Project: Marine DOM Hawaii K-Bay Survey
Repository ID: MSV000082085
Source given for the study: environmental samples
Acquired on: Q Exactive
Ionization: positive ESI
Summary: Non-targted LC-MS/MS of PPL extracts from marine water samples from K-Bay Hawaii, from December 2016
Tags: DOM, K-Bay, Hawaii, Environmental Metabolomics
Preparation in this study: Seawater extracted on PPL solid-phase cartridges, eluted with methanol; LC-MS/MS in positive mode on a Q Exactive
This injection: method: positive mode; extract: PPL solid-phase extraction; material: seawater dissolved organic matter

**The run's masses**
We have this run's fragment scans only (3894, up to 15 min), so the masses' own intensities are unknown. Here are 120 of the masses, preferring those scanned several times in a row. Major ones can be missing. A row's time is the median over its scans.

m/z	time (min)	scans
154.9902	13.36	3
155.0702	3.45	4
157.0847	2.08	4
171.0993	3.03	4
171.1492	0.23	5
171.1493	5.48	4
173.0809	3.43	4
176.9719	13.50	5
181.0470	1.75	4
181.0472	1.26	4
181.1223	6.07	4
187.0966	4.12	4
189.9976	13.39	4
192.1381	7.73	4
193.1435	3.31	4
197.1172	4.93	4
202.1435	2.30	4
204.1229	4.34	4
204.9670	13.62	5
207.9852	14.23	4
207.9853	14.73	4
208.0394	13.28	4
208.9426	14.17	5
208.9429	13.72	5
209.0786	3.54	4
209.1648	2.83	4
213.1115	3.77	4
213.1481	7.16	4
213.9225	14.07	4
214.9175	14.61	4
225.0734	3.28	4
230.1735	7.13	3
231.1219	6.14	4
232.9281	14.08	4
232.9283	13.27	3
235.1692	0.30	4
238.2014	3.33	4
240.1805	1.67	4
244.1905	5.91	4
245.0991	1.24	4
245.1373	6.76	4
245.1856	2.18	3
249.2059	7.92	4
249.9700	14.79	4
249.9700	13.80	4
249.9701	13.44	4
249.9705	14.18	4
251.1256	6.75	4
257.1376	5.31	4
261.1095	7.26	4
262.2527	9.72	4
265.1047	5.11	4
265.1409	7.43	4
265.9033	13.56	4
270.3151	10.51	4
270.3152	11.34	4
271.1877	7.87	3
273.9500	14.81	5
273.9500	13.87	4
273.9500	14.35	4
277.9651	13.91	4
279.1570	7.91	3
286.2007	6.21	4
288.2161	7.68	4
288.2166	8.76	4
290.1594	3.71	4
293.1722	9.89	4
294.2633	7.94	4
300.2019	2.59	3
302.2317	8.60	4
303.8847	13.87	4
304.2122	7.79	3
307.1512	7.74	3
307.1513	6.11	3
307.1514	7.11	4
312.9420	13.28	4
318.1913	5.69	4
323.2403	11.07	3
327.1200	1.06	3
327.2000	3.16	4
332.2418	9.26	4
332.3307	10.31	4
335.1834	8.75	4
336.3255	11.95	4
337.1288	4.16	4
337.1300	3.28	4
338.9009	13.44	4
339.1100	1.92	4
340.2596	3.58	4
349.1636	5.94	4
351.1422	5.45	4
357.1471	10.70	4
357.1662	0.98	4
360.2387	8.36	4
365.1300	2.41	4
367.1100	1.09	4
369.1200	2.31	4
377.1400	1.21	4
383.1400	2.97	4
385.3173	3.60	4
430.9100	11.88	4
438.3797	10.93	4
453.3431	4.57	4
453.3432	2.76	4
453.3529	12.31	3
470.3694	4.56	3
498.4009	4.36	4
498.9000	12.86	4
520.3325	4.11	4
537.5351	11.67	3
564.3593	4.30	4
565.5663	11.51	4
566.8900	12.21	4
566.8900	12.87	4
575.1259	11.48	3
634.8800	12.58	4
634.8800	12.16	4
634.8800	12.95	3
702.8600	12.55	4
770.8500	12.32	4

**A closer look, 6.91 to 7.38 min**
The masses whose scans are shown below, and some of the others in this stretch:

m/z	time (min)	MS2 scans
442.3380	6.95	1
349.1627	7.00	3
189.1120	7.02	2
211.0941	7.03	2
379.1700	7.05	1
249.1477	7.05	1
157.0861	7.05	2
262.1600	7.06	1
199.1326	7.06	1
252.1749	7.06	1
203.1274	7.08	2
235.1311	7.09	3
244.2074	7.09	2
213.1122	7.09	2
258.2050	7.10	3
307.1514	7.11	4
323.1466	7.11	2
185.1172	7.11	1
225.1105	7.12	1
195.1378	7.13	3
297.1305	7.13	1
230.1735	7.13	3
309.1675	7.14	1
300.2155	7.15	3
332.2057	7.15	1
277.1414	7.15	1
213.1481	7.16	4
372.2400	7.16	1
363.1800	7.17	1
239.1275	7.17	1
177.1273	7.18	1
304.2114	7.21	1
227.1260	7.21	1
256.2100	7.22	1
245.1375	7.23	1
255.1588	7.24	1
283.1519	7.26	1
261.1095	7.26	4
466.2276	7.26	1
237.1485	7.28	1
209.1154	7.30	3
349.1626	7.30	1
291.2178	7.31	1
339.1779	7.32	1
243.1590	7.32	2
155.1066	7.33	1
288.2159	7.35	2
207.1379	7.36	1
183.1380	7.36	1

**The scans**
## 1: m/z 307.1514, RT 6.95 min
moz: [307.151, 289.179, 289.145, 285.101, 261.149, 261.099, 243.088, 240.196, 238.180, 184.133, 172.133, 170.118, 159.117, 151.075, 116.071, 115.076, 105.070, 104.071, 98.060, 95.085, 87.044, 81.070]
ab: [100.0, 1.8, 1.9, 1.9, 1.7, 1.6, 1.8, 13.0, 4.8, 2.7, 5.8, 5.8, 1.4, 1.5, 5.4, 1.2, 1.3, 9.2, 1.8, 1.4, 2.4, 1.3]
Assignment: Tentative composition C15H24NaO5+. A better scan would help confirm this.

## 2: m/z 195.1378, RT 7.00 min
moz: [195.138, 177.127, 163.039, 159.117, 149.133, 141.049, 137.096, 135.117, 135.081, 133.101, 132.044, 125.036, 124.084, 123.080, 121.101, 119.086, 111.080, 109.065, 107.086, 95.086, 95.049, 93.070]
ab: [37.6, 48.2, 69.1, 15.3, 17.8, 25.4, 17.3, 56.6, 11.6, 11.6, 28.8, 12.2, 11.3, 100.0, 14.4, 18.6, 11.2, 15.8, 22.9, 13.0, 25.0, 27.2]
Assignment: Ion formula C12H19O2+; adduct and structure open. Estimated probability 1.00.
Peak assignments: 93.070 C7H9+ (C5H10O2 lost) | 95.049 C6H7O+ (C6H12O lost) | 95.086 C7H11+ (C5H8O2 lost) | 107.086 C8H11+ (C4H8O2 lost) | 109.065 C7H9O+ (C5H10O lost) | 111.080 C7H11O+ (C5H8O lost) | 119.086 C9H11+ (C3H8O2 lost) | 121.101 C9H13+ (C3H6O2 lost) | 123.080 C8H11O+ (C4H8O lost) | 133.101 C10H13+ (C2H6O2 lost) | 135.081 C9H11O+ (C3H8O lost) | 135.117 C10H15+ (C2H4O2 lost) | 137.096 C9H13O+ (C3H6O lost) | 149.133 C11H17+ (CH2O2 lost) | 159.117 C12H15+ (2 H2O lost) | 177.127 C12H17O+ (H2O lost) | 195.138 precursor

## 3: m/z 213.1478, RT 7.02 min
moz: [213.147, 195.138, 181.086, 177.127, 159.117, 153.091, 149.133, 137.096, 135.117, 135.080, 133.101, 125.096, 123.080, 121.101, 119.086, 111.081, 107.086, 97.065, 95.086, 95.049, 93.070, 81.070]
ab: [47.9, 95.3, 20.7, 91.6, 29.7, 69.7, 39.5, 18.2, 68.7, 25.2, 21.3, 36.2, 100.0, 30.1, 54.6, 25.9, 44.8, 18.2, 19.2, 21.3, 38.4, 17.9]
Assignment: Ion formula C12H21O3+; adduct and structure open. Estimated probability 1.00.
Peak assignments: 81.070 C6H9+ (C6H12O3 lost) | 93.070 C7H9+ (C5H12O3 lost) | 95.049 C6H7O+ (C6H14O2 lost) | 95.086 C7H11+ (C5H10O3 lost) | 97.065 C6H9O+ (C6H12O2 lost) | 107.086 C8H11+ (C4H10O3 lost) | 111.081 C7H11O+ (C5H10O2 lost) | 119.086 C9H11+ | 121.101 C9H13+ (C3H8O3 lost) | 123.080 C8H11O+ (C4H10O2 lost) | 125.096 C8H13O+ (C4H8O2 lost) | 133.101 C10H13+ | 135.080 C9H11O+ | 135.117 C10H15+ (C2H6O3 lost) | 137.096 C9H13O+ (C3H8O2 lost) | 149.133 C11H17+ (CH2O2 + H2O lost) | 153.091 C9H13O2+ (C3H8O lost) | 159.117 C12H15+ (3 H2O lost) | 177.127 C12H17O+ (2 H2O lost) | 195.138 C12H19O2+ (H2O lost) | 213.147 precursor

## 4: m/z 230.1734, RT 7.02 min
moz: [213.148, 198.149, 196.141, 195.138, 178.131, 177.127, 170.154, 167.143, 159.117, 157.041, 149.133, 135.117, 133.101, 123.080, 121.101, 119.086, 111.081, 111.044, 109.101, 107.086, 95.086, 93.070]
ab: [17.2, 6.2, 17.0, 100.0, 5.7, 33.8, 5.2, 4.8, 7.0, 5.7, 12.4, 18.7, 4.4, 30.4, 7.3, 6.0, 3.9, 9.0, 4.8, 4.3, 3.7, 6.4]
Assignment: Ion C12H24NO3+, likely [M+NH4]+ of C12H20O3; structure open. Estimated probability 0.96.
Peak assignments: 93.070 C7H9+ | 107.086 C8H11+ | 109.101 C8H13+ (C4H11NO3 lost) | 111.044 C6H7O2+ | 119.086 C9H11+ | 121.101 C9H13+ | 123.080 C8H11O+ | 133.101 C10H13+ | 135.117 C10H15+ | 149.133 C11H17+ | 159.117 C12H15+ | 167.143 C11H19O+ (CH5NO2 lost) | 170.154 C10H20NO+ (C2H4O2 lost) | 177.127 C12H17O+ (2 H2O + NH3 lost) | 195.138 C12H19O2+ (H2O + NH3 lost) | 198.149 C11H20NO2+ (CH4O lost) | 213.148 C12H21O3+ (NH3 lost)

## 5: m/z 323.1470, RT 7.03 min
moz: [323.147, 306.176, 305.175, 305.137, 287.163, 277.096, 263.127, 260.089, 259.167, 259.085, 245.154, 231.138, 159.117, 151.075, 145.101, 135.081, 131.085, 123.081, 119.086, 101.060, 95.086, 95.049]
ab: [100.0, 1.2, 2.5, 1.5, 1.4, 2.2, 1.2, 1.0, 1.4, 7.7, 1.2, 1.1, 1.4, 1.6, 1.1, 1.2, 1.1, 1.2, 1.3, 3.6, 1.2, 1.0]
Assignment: Tentative composition C15H24NaO6+. Estimated probability 0.57.
Peak assignments: 95.049 C6H7O+ | 95.086 C7H11+ | 101.060 C5H9O2+ | 119.086 C9H11+ | 123.081 C8H11O+ | 131.085 C10H11+ | 135.081 C9H11O+ (C6H13NaO5 lost) | 145.101 C11H13+ | 151.075 C9H11O2+ (C6H13NaO4 lost) | 159.117 C12H15+ | 231.138 C15H19O2+ | 305.137 C15H22NaO5+ (H2O lost) | 323.147 precursor

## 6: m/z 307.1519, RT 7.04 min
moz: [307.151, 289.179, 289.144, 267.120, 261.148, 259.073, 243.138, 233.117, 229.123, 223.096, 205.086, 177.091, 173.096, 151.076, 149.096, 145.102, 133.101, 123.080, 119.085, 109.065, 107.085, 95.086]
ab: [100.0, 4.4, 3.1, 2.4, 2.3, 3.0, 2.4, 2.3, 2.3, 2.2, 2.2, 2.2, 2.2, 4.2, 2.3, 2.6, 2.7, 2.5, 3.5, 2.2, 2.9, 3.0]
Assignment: Tentative composition C15H24NaO5+. Estimated probability 0.72.
Peak assignments: 95.086 C7H11+ | 107.085 C8H11+ | 109.065 C7H9O+ (C8H15NaO4 lost) | 119.085 C9H11+ (C6H13NaO5 lost) | 123.080 C8H11O+ (C7H13NaO4 lost) | 133.101 C10H13+ (C5H11NaO5 lost) | 145.102 C11H13+ | 149.096 C10H13O+ (C5H11NaO4 lost) | 151.076 C9H11O2+ (C6H13NaO3 lost) | 173.096 C12H13O+ | 177.091 C11H13O2+ | 205.086 C12H13O3+ | 223.096 C12H15O4+ | 229.123 C15H17O2+ | 233.117 C14H17O3+ | 261.148 C14H22NaO3+ (CH2O2 lost) | 267.120 C12H20NaO5+ (C3H4 lost) | 307.151 precursor

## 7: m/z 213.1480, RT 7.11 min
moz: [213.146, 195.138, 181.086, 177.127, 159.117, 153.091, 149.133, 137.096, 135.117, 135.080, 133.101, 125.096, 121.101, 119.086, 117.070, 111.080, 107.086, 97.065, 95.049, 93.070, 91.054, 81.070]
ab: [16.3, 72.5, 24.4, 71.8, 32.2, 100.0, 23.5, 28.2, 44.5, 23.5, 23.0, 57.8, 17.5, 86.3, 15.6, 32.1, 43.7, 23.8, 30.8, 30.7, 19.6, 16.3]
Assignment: Ion formula C12H21O3+; adduct and structure open. Estimated probability 1.00.
Peak assignments: 81.070 C6H9+ (C6H12O3 lost) | 91.054 C7H7+ | 93.070 C7H9+ (C5H12O3 lost) | 95.049 C6H7O+ (C6H14O2 lost) | 97.065 C6H9O+ (C6H12O2 lost) | 107.086 C8H11+ (C4H10O3 lost) | 111.080 C7H11O+ (C5H10O2 lost) | 117.070 C9H9+ | 119.086 C9H11+ | 121.101 C9H13+ (C3H8O3 lost) | 125.096 C8H13O+ (C4H8O2 lost) | 133.101 C10H13+ | 135.080 C9H11O+ | 135.117 C10H15+ (C2H6O3 lost) | 137.096 C9H13O+ (C3H8O2 lost) | 149.133 C11H17+ (CH2O2 + H2O lost) | 153.091 C9H13O2+ (C3H8O lost) | 159.117 C12H15+ (3 H2O lost) | 177.127 C12H17O+ (2 H2O lost) | 195.138 C12H19O2+ (H2O lost) | 213.146 precursor

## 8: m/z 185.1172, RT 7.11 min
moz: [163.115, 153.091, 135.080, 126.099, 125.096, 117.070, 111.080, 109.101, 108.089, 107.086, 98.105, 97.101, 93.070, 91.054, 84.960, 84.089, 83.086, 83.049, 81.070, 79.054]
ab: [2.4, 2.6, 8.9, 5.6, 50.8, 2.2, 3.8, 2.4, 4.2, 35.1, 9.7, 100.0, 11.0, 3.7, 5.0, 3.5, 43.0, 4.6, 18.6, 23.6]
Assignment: Tentatively COC(=O)CCCCCCCC(=O)O (C10H18O4, [M+H-H2O]+). Estimated probability 0.60.
Possible structures for C10H18O4 [M+H-H2O]+ (probability): COC(=O)CCCCCCCC(=O)O, p=0.60 | Sebacic acid, O=C(O)CCCCCCCCC(=O)O, p=0.06 | something else, p=0.34
Peak assignments: 79.054 C6H7+ (C4H10O3 lost) | 81.070 C6H9+ (C4H8O3 lost) | 83.049 C5H7O+ (C5H10O2 lost) | 83.086 C6H11+ (C4H6O3 lost) | 93.070 C7H9+ (C3H8O3 lost) | 97.101 C7H13+ (C3H4O3 lost) | 107.086 C8H11+ (C2H6O3 lost) | 125.096 C8H13O+ (C2H4O2 lost) | 135.080 C9H11O+

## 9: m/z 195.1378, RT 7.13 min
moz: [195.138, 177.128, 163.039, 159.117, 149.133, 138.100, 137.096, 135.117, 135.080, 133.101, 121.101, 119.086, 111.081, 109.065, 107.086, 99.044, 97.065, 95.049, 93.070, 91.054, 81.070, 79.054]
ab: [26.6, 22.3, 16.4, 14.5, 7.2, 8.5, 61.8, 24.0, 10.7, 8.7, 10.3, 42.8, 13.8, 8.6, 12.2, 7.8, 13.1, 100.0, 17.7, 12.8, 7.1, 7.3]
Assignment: Ion formula C12H19O2+; adduct and structure open. Estimated probability 1.00.
Peak assignments: 79.054 C6H7+ (C6H12O2 lost) | 81.070 C6H9+ (C6H10O2 lost) | 91.054 C7H7+ (C5H12O2 lost) | 93.070 C7H9+ (C5H10O2 lost) | 95.049 C6H7O+ (C6H12O lost) | 97.065 C6H9O+ (C6H10O lost) | 99.044 C5H7O2+ (C7H12 lost) | 107.086 C8H11+ (C4H8O2 lost) | 109.065 C7H9O+ (C5H10O lost) | 111.081 C7H11O+ (C5H8O lost) | 119.086 C9H11+ (C3H8O2 lost) | 121.101 C9H13+ (C3H6O2 lost) | 133.101 C10H13+ (C2H6O2 lost) | 135.080 C9H11O+ (C3H8O lost) | 135.117 C10H15+ (C2H4O2 lost) | 137.096 C9H13O+ (C3H6O lost) | 149.133 C11H17+ (CH2O2 lost) | 159.117 C12H15+ (2 H2O lost) | 177.128 C12H17O+ (H2O lost) | 195.138 precursor

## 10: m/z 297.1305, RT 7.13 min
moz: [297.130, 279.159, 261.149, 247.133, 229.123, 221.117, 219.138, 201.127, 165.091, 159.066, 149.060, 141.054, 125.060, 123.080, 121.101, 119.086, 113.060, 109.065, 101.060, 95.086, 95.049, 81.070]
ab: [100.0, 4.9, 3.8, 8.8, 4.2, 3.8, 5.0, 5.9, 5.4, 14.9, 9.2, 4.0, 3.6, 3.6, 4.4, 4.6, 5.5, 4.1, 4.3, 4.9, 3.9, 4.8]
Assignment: Low-mass fragments fit 121.101 C9H13+, 119.086 C9H11+, 95.086 C7H11+, 95.049 C6H7O+, 81.070 C6H9+. No confident formula. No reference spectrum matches.

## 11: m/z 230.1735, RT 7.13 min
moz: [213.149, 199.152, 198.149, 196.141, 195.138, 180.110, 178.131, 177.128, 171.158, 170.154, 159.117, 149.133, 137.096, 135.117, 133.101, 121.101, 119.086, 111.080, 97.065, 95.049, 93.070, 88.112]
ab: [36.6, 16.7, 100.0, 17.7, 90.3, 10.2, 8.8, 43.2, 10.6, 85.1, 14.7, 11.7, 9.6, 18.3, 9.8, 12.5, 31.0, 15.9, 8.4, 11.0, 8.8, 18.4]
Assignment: Ion formula C12H24NO3+; adduct and structure open. Estimated probability 1.00.
Peak assignments: 93.070 C7H9+ | 95.049 C6H7O+ | 97.065 C6H9O+ (C6H15NO2 lost) | 111.080 C7H11O+ (C5H13NO2 lost) | 119.086 C9H11+ | 121.101 C9H13+ | 133.101 C10H13+ | 135.117 C10H15+ | 137.096 C9H13O+ | 149.133 C11H17+ | 159.117 C12H15+ | 170.154 C10H20NO+ (C2H4O2 lost) | 177.128 C12H17O+ (2 H2O + NH3 lost) | 195.138 C12H19O2+ (H2O + NH3 lost) | 198.149 C11H20NO2+ (CH4O lost) | 213.149 C12H21O3+ (NH3 lost)

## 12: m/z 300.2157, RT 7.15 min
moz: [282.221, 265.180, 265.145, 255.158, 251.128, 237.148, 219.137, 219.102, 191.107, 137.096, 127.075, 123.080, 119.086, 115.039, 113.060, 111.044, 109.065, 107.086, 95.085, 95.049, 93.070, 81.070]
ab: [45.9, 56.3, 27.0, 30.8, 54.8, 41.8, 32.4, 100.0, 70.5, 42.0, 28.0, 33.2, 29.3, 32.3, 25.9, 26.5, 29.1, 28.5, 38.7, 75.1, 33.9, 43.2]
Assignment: Precursor loses H2O + NH3 to 265.180, C2H7N to 255.158. Low-mass fragments fit 115.039 C5H7O3+, 109.065 C7H9O+, 107.086 C8H11+, 95.085 C7H11+, 93.070 C7H9+, 81.070 C6H9+. No confident formula. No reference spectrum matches.

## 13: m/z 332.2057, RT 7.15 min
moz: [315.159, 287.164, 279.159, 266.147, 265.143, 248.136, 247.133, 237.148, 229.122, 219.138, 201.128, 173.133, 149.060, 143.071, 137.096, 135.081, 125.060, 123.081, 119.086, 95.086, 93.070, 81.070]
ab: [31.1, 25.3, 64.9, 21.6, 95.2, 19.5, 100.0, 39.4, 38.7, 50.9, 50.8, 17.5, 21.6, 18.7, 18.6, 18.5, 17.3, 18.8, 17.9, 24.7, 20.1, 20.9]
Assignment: Ion C16H30NO6+, likely [M+NH4]+ of C16H26O6; structure open. Estimated probability 0.95.
Peak assignments: 81.070 C6H9+ | 93.070 C7H9+ | 95.086 C7H11+ | 119.086 C9H11+ | 123.081 C8H11O+ | 125.060 C7H9O2+ | 135.081 C9H11O+ | 137.096 C9H13O+ (C7H17NO5 lost) | 143.071 C7H11O3+ (C9H19NO3 lost) | 149.060 C9H9O2+ | 173.133 C13H17+ | 201.128 C14H17O+ | 219.138 C14H19O2+ | 229.122 C15H17O2+ | 237.148 C14H21O3+ | 247.133 C15H19O3+ | 265.143 C15H21O4+ | 279.159 C16H23O4+ (2 H2O + NH3 lost)

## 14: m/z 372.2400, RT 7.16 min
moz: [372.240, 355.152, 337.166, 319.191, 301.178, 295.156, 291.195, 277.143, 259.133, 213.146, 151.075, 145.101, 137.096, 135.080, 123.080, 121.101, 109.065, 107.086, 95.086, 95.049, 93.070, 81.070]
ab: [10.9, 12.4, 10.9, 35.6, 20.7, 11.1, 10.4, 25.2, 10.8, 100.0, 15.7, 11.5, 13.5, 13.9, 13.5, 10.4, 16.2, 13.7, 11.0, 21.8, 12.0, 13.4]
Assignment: Low-mass fragments fit 145.101 C11H13+, 121.101 C9H13+, 109.065 C7H9O+, 107.086 C8H11+, 95.086 C7H11+, 95.049 C6H7O+, 93.070 C7H9+, 81.070 C6H9+. No confident formula. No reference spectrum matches.

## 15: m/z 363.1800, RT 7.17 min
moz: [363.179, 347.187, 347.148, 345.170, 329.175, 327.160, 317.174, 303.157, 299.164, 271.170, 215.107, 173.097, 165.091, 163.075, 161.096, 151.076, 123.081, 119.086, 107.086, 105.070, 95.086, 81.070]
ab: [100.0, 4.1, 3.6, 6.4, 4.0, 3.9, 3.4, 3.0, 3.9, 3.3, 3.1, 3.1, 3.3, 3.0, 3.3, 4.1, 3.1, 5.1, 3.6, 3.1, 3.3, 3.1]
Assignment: Ion formula C20H27O6+; adduct and structure open. Estimated probability 0.99.
Peak assignments: 81.070 C6H9+ | 95.086 C7H11+ | 105.070 C8H9+ | 107.086 C8H11+ | 119.086 C9H11+ | 123.081 C8H11O+ | 151.076 C9H11O2+ | 161.096 C11H13O+ | 163.075 C10H11O2+ | 165.091 C10H13O2+ (C10H14O4 lost) | 173.097 C12H13O+ (C8H14O5 lost) | 215.107 C14H15O2+ (C6H12O4 lost) | 271.170 C18H23O2+ (C2H4O4 lost) | 299.164 C19H23O3+ (CH2O2 + H2O lost) | 317.174 C19H25O4+ (CH2O2 lost) | 327.160 C20H23O4+ (2 H2O lost) | 345.170 C20H25O5+ (H2O lost) | 347.148 C19H23O6+ (CH4 lost) | 363.179 precursor

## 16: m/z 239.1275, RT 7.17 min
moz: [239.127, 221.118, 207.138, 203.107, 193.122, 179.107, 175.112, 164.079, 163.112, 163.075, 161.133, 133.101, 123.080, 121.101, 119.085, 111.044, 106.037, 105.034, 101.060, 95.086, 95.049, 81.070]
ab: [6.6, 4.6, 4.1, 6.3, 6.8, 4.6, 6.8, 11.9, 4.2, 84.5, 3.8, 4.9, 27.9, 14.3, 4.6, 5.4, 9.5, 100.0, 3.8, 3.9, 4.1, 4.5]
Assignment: Ion formula C13H19O4+; adduct and structure open. Estimated probability 0.93.
Peak assignments: 81.070 C6H9+ (C7H10O4 lost) | 95.049 C6H7O+ (C7H12O3 lost) | 105.034 C7H5O+ (C6H14O3 lost) | 111.044 C6H7O2+ (C7H12O2 lost) | 119.085 C9H11+ (C4H8O4 lost) | 121.101 C9H13+ (C4H6O4 lost) | 123.080 C8H11O+ (C5H8O3 lost) | 133.101 C10H13+ (C3H6O4 lost) | 163.075 C10H11O2+ (C3H8O2 lost) | 163.112 C11H15O+ (C2H4O3 lost) | 175.112 C12H15O+ (CH2O2 + H2O lost) | 179.107 C11H15O2+ (C2H4O2 lost) | 193.122 C12H17O2+ (CH2O2 lost) | 203.107 C13H15O2+ (2 H2O lost) | 221.118 C13H17O3+ (H2O lost) | 239.127 precursor

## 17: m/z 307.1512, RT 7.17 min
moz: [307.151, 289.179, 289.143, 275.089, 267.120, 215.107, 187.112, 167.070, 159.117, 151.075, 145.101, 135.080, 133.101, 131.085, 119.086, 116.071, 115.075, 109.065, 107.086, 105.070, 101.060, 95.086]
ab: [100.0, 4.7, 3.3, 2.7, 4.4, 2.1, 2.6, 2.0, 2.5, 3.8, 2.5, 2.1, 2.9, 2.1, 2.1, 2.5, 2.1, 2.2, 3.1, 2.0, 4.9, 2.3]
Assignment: Tentative composition C15H24NaO5+. Estimated probability 0.85.
Peak assignments: 95.086 C7H11+ | 101.060 C5H9O2+ | 105.070 C8H9+ | 107.086 C8H11+ | 109.065 C7H9O+ (C8H15NaO4 lost) | 115.075 C6H11O2+ (C9H13NaO3 lost) | 119.086 C9H11+ (C6H13NaO5 lost) | 131.085 C10H11+ | 133.101 C10H13+ (C5H11NaO5 lost) | 135.080 C9H11O+ (C6H13NaO4 lost) | 145.101 C11H13+ | 151.075 C9H11O2+ (C6H13NaO3 lost) | 159.117 C12H15+ | 167.070 C9H11O3+ (C6H13NaO2 lost) | 187.112 C13H15O+ | 215.107 C14H15O2+ | 267.120 C12H20NaO5+ (C3H4 lost) | 307.151 precursor

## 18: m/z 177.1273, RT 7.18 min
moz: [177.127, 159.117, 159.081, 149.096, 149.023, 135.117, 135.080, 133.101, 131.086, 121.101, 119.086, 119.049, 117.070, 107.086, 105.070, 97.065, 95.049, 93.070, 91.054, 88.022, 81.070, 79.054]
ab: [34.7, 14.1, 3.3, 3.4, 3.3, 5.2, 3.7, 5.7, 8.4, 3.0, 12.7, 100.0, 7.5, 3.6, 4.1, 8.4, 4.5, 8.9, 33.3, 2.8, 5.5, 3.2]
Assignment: Ion formula C12H17O+; adduct and structure open. Estimated probability 1.00.
Peak assignments: 81.070 C6H9+ (C6H8O lost) | 91.054 C7H7+ (C5H10O lost) | 93.070 C7H9+ (C5H8O lost) | 95.049 C6H7O+ (C6H10 lost) | 97.065 C6H9O+ (C6H8 lost) | 105.070 C8H9+ (C4H8O lost) | 117.070 C9H9+ (C3H8O lost) | 119.049 C8H7O+ (C4H10 lost) | 119.086 C9H11+ (C3H6O lost) | 131.086 C10H11+ (C2H6O lost) | 133.101 C10H13+ (C2H4O lost) | 135.117 C10H15+ (C2H2O lost) | 159.117 C12H15+ (H2O lost) | 177.127 precursor

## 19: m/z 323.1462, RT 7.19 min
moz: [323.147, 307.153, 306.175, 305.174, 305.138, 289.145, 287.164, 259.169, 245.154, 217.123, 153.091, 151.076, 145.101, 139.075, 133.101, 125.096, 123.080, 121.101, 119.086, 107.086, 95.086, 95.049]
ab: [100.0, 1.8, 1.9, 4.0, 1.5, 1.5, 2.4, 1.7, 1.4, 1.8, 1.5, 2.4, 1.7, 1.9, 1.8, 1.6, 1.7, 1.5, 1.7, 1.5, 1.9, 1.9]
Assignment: Ion formula C15H24NaO6+; adduct and structure open. Another ion of the same compound would help confirm this. Estimated probability 0.93.
Peak assignments: 95.049 C6H7O+ | 95.086 C7H11+ | 107.086 C8H11+ | 119.086 C9H11+ | 121.101 C9H13+ | 123.080 C8H11O+ | 125.096 C8H13O+ (C7H11NaO5 lost) | 133.101 C10H13+ (C5H11NaO6 lost) | 139.075 C8H11O2+ (C7H13NaO4 lost) | 145.101 C11H13+ | 151.076 C9H11O2+ (C6H13NaO4 lost) | 153.091 C9H13O2+ (C6H11NaO4 lost) | 217.123 C14H17O2+ | 323.147 precursor

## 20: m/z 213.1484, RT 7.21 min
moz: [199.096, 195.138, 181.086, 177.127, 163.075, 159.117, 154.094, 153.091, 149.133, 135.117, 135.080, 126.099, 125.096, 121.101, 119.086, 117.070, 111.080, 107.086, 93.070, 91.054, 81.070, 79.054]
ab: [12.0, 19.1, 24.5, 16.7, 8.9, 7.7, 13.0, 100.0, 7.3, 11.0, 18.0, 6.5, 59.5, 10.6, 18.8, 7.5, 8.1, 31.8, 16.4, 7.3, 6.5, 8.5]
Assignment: Ion formula C12H21O3+; adduct and structure open. Estimated probability 1.00.
Peak assignments: 79.054 C6H7+ (C6H14O3 lost) | 81.070 C6H9+ (C6H12O3 lost) | 91.054 C7H7+ | 93.070 C7H9+ (C5H12O3 lost) | 107.086 C8H11+ (C4H10O3 lost) | 111.080 C7H11O+ (C5H10O2 lost) | 117.070 C9H9+ | 119.086 C9H11+ | 121.101 C9H13+ (C3H8O3 lost) | 125.096 C8H13O+ (C4H8O2 lost) | 135.080 C9H11O+ | 135.117 C10H15+ (C2H6O3 lost) | 149.133 C11H17+ (CH2O2 + H2O lost) | 153.091 C9H13O2+ (C3H8O lost) | 159.117 C12H15+ (3 H2O lost) | 177.127 C12H17O+ (2 H2O lost) | 195.138 C12H19O2+ (H2O lost)

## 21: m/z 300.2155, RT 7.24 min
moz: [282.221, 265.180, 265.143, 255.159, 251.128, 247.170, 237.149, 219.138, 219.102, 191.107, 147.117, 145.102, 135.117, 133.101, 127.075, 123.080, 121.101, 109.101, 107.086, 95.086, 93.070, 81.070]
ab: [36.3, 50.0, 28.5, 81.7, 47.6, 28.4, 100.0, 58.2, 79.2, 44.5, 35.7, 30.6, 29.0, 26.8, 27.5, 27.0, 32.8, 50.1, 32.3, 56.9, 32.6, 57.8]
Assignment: Precursor loses C2H7N to 255.159. Low-mass fragments fit 135.117 C10H15+, 121.101 C9H13+, 109.101 C8H13+, 107.086 C8H11+, 95.086 C7H11+, 93.070 C7H9+, 81.070 C6H9+. No confident formula. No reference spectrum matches.

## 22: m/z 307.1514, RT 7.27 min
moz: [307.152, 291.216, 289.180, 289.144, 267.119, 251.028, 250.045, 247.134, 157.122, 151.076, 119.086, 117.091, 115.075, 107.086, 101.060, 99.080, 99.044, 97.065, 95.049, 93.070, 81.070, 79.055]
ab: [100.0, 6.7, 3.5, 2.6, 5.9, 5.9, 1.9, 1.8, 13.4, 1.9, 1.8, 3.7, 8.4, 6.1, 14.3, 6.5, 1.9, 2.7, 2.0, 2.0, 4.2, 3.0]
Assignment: Tentative composition C15H24NaO5+. Estimated probability 0.85.
Peak assignments: 79.055 C6H7+ | 81.070 C6H9+ | 93.070 C7H9+ | 95.049 C6H7O+ | 97.065 C6H9O+ | 99.044 C5H7O2+ | 99.080 C6H11O+ | 101.060 C5H9O2+ | 107.086 C8H11+ | 115.075 C6H11O2+ (C9H13NaO3 lost) | 117.091 C6H13O2+ (C9H11NaO3 lost) | 119.086 C9H11+ (C6H13NaO5 lost) | 151.076 C9H11O2+ (C6H13NaO3 lost) | 157.122 C9H17O2+ (C6H7NaO3 lost) | 247.134 C15H19O3+ | 267.119 C12H20NaO5+ (C3H4 lost) | 307.152 precursor

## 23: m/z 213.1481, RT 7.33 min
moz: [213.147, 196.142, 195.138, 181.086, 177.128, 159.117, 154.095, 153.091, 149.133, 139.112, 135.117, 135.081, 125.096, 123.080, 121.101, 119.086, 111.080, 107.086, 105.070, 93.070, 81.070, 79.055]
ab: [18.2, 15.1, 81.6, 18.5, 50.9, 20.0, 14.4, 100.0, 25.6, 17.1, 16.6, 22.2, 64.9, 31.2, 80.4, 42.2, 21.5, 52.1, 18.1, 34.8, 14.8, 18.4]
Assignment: Ion formula C12H21O3+; adduct and structure open. Estimated probability 1.00.
Peak assignments: 79.055 C6H7+ (C6H14O3 lost) | 81.070 C6H9+ (C6H12O3 lost) | 93.070 C7H9+ (C5H12O3 lost) | 105.070 C8H9+ | 107.086 C8H11+ (C4H10O3 lost) | 111.080 C7H11O+ (C5H10O2 lost) | 119.086 C9H11+ | 121.101 C9H13+ (C3H8O3 lost) | 123.080 C8H11O+ (C4H10O2 lost) | 125.096 C8H13O+ (C4H8O2 lost) | 135.081 C9H11O+ | 135.117 C10H15+ (C2H6O3 lost) | 139.112 C9H15O+ (C3H6O2 lost) | 149.133 C11H17+ (CH2O2 + H2O lost) | 153.091 C9H13O2+ (C3H8O lost) | 159.117 C12H15+ (3 H2O lost) | 177.128 C12H17O+ (2 H2O lost) | 195.138 C12H19O2+ (H2O lost) | 213.147 precursor

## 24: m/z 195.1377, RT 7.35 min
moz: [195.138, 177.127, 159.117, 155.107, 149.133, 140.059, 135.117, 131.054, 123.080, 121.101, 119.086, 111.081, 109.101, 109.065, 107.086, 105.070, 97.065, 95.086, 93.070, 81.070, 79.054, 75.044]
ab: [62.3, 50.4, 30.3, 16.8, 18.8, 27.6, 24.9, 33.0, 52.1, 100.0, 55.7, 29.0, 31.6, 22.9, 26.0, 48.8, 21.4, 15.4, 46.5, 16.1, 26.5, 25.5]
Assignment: Ion formula C12H19O2+; adduct and structure open. Estimated probability 1.00.
Peak assignments: 75.044 C3H7O2+ (C9H12 lost) | 79.054 C6H7+ (C6H12O2 lost) | 81.070 C6H9+ (C6H10O2 lost) | 93.070 C7H9+ (C5H10O2 lost) | 95.086 C7H11+ (C5H8O2 lost) | 97.065 C6H9O+ (C6H10O lost) | 105.070 C8H9+ (C4H10O2 lost) | 107.086 C8H11+ (C4H8O2 lost) | 109.065 C7H9O+ (C5H10O lost) | 109.101 C8H13+ (C4H6O2 lost) | 111.081 C7H11O+ (C5H8O lost) | 119.086 C9H11+ (C3H8O2 lost) | 121.101 C9H13+ (C3H6O2 lost) | 123.080 C8H11O+ (C4H8O lost) | 135.117 C10H15+ (C2H4O2 lost) | 149.133 C11H17+ (CH2O2 lost) | 155.107 C9H15O2+ (C3H4 lost) | 159.117 C12H15+ (2 H2O lost) | 177.127 C12H17O+ (H2O lost) | 195.138 precursor

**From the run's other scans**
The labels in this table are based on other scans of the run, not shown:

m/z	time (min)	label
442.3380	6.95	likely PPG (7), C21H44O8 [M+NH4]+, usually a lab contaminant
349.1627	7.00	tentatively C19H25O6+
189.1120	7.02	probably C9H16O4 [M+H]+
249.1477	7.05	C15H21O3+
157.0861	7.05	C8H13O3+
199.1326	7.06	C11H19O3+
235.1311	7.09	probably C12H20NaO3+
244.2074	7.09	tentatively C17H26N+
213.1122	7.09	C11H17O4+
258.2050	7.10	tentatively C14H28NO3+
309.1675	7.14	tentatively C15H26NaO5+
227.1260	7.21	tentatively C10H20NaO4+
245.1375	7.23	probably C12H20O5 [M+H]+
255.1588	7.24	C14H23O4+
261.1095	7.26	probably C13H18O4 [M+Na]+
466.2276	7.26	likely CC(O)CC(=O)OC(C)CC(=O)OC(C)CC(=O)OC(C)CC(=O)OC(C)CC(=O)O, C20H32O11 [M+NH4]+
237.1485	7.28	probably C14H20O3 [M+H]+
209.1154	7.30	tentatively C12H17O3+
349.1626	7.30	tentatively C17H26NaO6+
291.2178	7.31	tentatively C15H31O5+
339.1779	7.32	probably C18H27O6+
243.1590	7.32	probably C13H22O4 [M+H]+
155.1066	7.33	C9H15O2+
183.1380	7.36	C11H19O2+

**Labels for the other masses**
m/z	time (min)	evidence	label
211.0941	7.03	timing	probably [M+Na]+ of the molecule that gives 189.1120 (C9H16O4)
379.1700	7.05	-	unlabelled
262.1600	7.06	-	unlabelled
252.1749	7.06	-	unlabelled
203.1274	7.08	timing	probably [M+H]+ of the molecule that gives 185.1172 (tentatively COC(=O)CCCCCCCC(=O)O)
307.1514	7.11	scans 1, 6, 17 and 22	tentatively C15H24NaO5+
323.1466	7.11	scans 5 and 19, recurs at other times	tentatively C15H24NaO6+ (perhaps background, or a peak's tail)
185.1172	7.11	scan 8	tentatively COC(=O)CCCCCCCC(=O)O, C10H18O4 [M+H-H2O]+
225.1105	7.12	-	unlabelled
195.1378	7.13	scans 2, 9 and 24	C12H19O2+
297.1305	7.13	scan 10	unlabelled
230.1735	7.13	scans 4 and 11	probably C12H20O3 [M+NH4]+
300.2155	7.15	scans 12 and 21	unlabelled
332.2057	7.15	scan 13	probably C16H26O6 [M+NH4]+
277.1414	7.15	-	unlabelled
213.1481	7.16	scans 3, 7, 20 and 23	C12H21O3+
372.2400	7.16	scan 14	unlabelled
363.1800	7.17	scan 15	C20H27O6+
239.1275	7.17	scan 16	C13H19O4+
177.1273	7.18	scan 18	C12H17O+
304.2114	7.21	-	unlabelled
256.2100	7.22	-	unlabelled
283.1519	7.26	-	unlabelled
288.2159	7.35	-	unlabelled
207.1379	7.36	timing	probably [M+H-2H2O]+ of the molecule that gives 243.1590 (C13H22O4)

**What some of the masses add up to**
- At 7.02 min, 2 masses probably come from one molecule, C9H16O4: 189.1120 [M+H]+ and 211.0941 [M+Na]+.
- At 7.11 min, 2 masses probably come from one molecule, tentatively COC(=O)CCCCCCCC(=O)O (C10H18O4): 185.1172 [M+H-H2O]+ and 203.1274 [M+H]+.
- At 7.32 min, 2 masses probably come from one molecule, C13H22O4: 243.1590 [M+H]+ and 207.1379 [M+H-2H2O]+.